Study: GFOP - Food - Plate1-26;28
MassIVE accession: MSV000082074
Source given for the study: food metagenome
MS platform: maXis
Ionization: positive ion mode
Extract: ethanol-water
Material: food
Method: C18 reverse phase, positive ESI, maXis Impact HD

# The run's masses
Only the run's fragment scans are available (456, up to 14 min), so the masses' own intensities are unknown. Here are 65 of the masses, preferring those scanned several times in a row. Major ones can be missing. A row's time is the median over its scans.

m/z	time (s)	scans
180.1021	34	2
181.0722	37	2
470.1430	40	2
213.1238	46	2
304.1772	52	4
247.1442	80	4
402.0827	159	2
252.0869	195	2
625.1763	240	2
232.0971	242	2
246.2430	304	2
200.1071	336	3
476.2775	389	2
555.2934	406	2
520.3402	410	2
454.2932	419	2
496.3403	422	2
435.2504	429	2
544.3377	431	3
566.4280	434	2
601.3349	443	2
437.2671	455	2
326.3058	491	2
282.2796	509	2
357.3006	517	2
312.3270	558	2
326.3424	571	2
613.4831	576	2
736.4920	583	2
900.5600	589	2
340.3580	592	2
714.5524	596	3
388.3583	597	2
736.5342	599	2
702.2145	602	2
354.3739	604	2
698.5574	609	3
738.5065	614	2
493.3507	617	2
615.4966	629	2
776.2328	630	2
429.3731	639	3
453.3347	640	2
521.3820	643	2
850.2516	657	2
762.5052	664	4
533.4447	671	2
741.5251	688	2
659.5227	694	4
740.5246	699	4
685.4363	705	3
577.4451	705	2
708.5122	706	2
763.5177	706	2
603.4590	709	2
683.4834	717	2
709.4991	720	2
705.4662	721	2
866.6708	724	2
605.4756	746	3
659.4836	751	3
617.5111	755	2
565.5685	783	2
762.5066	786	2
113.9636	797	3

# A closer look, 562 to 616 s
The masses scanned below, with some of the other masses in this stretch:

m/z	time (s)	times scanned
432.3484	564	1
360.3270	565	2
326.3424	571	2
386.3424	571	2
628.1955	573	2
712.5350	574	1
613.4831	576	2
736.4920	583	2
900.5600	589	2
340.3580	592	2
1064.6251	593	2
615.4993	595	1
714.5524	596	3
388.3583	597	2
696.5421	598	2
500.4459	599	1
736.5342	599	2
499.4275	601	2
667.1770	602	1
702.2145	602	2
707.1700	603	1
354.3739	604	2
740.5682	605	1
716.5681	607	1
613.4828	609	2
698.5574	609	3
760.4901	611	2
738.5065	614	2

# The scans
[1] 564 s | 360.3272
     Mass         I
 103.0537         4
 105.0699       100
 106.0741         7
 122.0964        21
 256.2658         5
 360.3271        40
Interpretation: Ion C24H42NO+, likely [M+H]+ of C24H41NO; structure open. Class: Fatty Acyls.
Assigned peaks:
- 105.0699 C8H9+
- 122.0964 C8H12N+
- 360.3271 precursor

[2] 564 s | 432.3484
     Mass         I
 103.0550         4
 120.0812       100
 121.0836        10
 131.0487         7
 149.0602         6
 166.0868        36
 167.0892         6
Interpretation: C27H45NO3, [M+H]+, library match (level 2). SMILES c1(CC(NC(=O)CCCCCCCCCCCCCCCCC)C(=O)O)ccccc1 Branching and double-bond position are not determined by this spectrum.
Assigned peaks:
- 103.0550 C8H7+
- 120.0812 C8H10N+
- 131.0487 C9H7O+
- 149.0602 C9H9O2+
- 166.0868 C9H12NO2+

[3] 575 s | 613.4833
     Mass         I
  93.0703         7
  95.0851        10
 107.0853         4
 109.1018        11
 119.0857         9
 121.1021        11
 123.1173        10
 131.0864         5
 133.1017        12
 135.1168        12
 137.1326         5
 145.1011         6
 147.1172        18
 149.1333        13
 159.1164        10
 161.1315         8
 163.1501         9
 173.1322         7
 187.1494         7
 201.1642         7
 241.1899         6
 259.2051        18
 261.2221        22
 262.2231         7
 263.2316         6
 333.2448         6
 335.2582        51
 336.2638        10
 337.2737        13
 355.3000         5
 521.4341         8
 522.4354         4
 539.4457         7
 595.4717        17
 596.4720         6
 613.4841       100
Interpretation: Ion C39H65O5+, likely [M+H]+ of C39H64O5; structure open. Class: Glycerolipids.
Assigned peaks:
- 93.0703 C7H9+
- 95.0851 C7H11+
- 107.0853 C8H11+
- 109.1018 C8H13+
- 119.0857 C9H11+
- 121.1021 C9H13+
- 123.1173 C9H15+
- 131.0864 C10H11+
- 133.1017 C10H13+
- 135.1168 C10H15+
- 137.1326 C10H17+
- 145.1011 C11H13+
- 147.1172 C11H15+
- 149.1333 C11H17+
- 159.1164 C12H15+
- 173.1322 C13H17+
- 201.1642 C15H21+
- 259.2051 C18H27O+
- 261.2221 C18H29O+
- 335.2582 C21H35O3+
- 337.2737 C21H37O3+
- 355.3000 C25H39O+
- 521.4341 C36H57O2+ loss of C3H8O3
- 539.4457 C36H59O3+ loss of C3H6O2
- 595.4717 C39H63O4+ loss of H2O
- 613.4841 precursor

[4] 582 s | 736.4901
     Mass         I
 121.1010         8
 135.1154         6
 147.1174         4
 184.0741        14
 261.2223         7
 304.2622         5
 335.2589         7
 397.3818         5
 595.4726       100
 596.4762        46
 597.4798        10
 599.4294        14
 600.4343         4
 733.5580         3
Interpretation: The ion is C41H71NO8P+. Class: Glycerophospholipids.
Assigned peaks:
- 121.1010 C9H13+
- 184.0741 C5H15NO4P+
- 261.2223 C18H29O+
- 335.2589 C21H35O3+
- 397.3818 C29H49+
- 595.4726 C39H63O4+ loss of C2H8NO4P

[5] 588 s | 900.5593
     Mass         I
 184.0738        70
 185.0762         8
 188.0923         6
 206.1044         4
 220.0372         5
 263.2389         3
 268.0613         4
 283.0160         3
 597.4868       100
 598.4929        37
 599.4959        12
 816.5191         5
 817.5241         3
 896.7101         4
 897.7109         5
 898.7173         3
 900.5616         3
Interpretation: Ion C47H83NO13P+, likely [M+H]+ of C47H82NO13P; structure open. Class: Glycerophospholipids.
Assigned peaks:
- 184.0738 C5H15NO4P+
- 188.0923 C8H14NO4+
- 220.0372 C7H11NO5P+
- 816.5191 C46H75NO9P+
- 900.5616 precursor

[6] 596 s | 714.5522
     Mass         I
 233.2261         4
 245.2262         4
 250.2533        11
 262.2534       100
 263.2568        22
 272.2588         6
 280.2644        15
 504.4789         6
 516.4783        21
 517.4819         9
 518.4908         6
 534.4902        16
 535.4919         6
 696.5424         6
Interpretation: Tentatively the lipid HexCer 34:2;O3 (C40H75NO9, [M+H]+).
Assigned peaks:
- 250.2533 C17H32N+
- 262.2534 C18H32N+
- 272.2588 C16H34NO2+
- 280.2644 C18H34NO+
- 504.4789 C33H62NO2+
- 516.4783 C34H62NO2+ loss of C6H14O7
- 534.4902 C34H64NO3+ loss of C6H12O6
- 696.5424 C40H74NO8+ loss of H2O

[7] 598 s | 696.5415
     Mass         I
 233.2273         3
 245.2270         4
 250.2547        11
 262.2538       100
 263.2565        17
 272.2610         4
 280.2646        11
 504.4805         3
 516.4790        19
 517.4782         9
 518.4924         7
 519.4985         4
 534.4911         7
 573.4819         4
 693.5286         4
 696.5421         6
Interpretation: Appears at about the same time as scan 6, and the two masses fit one molecule, C40H75NO9, as [M+H]+ there and [M+H-H2O]+ here. So this ion is probably C40H74NO8+.
Assigned peaks:
- 262.2538 C18H32N+
- 280.2646 C18H34NO+
- 516.4790 C34H62NO2+ loss of C6H12O6
- 517.4782 C38H61+
- 518.4924 C34H64NO2+ loss of C6H10O6
- 696.5421 precursor

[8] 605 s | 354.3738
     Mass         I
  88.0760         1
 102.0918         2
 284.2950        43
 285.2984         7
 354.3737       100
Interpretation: The ion is C23H48NO+. Class: Fatty Acyls.
Assigned peaks:
- 284.2950 C18H38NO+ loss of C5H10
- 354.3737 precursor

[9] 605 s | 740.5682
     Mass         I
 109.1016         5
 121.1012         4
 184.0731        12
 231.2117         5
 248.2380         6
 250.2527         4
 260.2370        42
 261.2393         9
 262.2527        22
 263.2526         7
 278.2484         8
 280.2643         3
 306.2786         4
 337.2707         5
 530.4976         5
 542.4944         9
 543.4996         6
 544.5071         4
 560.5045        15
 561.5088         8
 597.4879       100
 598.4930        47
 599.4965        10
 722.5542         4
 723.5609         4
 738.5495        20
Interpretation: Ion C42H78NO9+, likely [M+H]+ of C42H77NO9; structure open. Class: Sphingolipids.
Assigned peaks:
- 109.1016 C8H13+
- 121.1012 C9H13+
- 231.2117 C17H27+
- 248.2380 C17H30N+
- 260.2370 C18H30N+
- 262.2527 C18H32N+
- 278.2484 C18H32NO+
- 306.2786 C20H36NO+
- 542.4944 C36H64NO2+ loss of C6H14O7
- 543.4996 C33H67O5+ loss of C9H11NO4
- 560.5045 C36H66NO3+ loss of C6H12O6
- 561.5088 C33H69O6+ loss of C9H9NO3
- 597.4879 C39H65O4+

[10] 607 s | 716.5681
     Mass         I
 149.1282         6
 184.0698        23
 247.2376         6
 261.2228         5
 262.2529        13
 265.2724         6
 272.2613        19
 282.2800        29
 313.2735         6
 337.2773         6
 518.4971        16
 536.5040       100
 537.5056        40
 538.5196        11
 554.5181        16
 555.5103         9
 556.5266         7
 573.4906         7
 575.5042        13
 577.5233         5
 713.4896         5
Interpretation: Ion C40H78NO9+, likely [M+H]+ of C40H77NO9; structure open. Class: Sphingolipids.
Assigned peaks:
- 262.2529 C18H32N+
- 282.2800 C18H36NO+
- 313.2735 C19H37O3+
- 536.5040 C34H66NO3+ loss of C6H12O6
- 538.5196 C34H68NO3+ loss of C6H10O6
- 575.5042 C37H67O4+

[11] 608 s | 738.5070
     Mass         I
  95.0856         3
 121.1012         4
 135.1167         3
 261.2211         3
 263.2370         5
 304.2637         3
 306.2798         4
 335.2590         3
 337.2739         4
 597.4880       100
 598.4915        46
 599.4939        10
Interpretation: Level 3: PE 36:5 | C41H72NO8P | [M+H]+.
Assigned peaks:
- 263.2370 C18H31O+
- 306.2798 C20H36NO+
- 597.4880 C39H65O4+ loss of C2H8NO4P

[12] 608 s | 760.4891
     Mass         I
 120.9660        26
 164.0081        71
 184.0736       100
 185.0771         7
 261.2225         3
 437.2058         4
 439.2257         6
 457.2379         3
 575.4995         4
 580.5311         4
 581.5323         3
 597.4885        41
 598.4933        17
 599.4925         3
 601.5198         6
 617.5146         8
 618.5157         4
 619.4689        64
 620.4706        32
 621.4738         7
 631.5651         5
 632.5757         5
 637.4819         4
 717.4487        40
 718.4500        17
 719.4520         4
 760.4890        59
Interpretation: Comes out with scan 11, and the two masses fit one molecule, C41H72NO8P, as [M+H]+ there and [M+Na]+ here. The ion is then C41H72NNaO8P+.
Assigned peaks:
- 164.0081 C2H8NNaO4P+
- 437.2058 C21H35NaO6P+
- 439.2257 C23H36O6P+
- 597.4885 C39H65O4+ loss of C2H7NNaO4P
- 601.5198 C39H69O4+ loss of C2H3NNaO4P
- 617.5146 C39H69O5+ loss of C2H3NNaO3P
- 717.4487 C39H67NaO8P+ loss of C2H5N
- 760.4890 precursor

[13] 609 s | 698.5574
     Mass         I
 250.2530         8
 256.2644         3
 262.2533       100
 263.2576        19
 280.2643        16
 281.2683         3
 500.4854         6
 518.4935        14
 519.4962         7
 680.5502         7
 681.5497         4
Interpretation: Ion C40H76NO8+, likely [M+H]+ of C40H75NO8; structure open. Class: Sphingolipids.
Assigned peaks:
- 250.2530 C17H32N+
- 262.2533 C18H32N+
- 280.2643 C18H34NO+
- 518.4935 C34H64NO2+ loss of C6H12O6

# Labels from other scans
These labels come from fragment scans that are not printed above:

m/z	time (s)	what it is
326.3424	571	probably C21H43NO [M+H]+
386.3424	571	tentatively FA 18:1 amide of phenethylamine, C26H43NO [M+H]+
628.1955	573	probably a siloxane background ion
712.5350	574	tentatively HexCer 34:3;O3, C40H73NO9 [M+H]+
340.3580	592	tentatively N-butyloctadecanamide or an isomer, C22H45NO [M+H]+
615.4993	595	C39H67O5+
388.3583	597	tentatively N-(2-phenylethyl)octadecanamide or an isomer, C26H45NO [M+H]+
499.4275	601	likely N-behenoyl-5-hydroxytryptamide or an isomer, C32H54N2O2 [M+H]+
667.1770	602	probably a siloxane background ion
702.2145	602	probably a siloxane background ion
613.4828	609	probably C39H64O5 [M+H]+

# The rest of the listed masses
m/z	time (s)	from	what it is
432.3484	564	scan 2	putatively CCCCCCCCCCCCCCCCCC(=O)NC(Cc1ccccc1)C(=O)O or an isomer, C27H45NO3 [M+H]+
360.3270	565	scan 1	probably C24H41NO [M+H]+
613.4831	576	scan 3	probably C39H64O5 [M+H]+
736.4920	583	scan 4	C41H71NO8P+
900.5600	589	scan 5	probably C47H82NO13P [M+H]+
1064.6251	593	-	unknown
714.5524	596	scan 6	tentatively HexCer 34:2;O3, C40H75NO9 [M+H]+
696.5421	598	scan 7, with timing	probably [M+H-H2O]+ of the molecule that gives 714.5524 (tentatively HexCer 34:2;O3)
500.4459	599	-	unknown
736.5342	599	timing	probably [M+Na]+ of the molecule that gives 714.5524 (tentatively HexCer 34:2;O3)
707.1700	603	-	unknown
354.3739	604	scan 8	C23H48NO+
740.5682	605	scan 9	probably C42H77NO9 [M+H]+
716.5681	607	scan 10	probably C40H77NO9 [M+H]+
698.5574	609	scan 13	probably C40H75NO8 [M+H]+
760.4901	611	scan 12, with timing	probably [M+Na]+ of the molecule that gives 738.5065 (PE 36:5)
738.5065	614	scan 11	PE 36:5, C41H72NO8P [M+H]+

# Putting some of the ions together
- At 596 s, 3 masses probably come from one molecule, tentatively HexCer 34:2;O3 (C40H75NO9): 714.5524 [M+H]+, 736.5342 [M+Na]+ and 696.5421 [M+H-H2O]+.
- At 614 s, 2 masses probably come from one molecule, PE 36:5 (C41H72NO8P): 738.5065 [M+H]+ and 760.4901 [M+Na]+.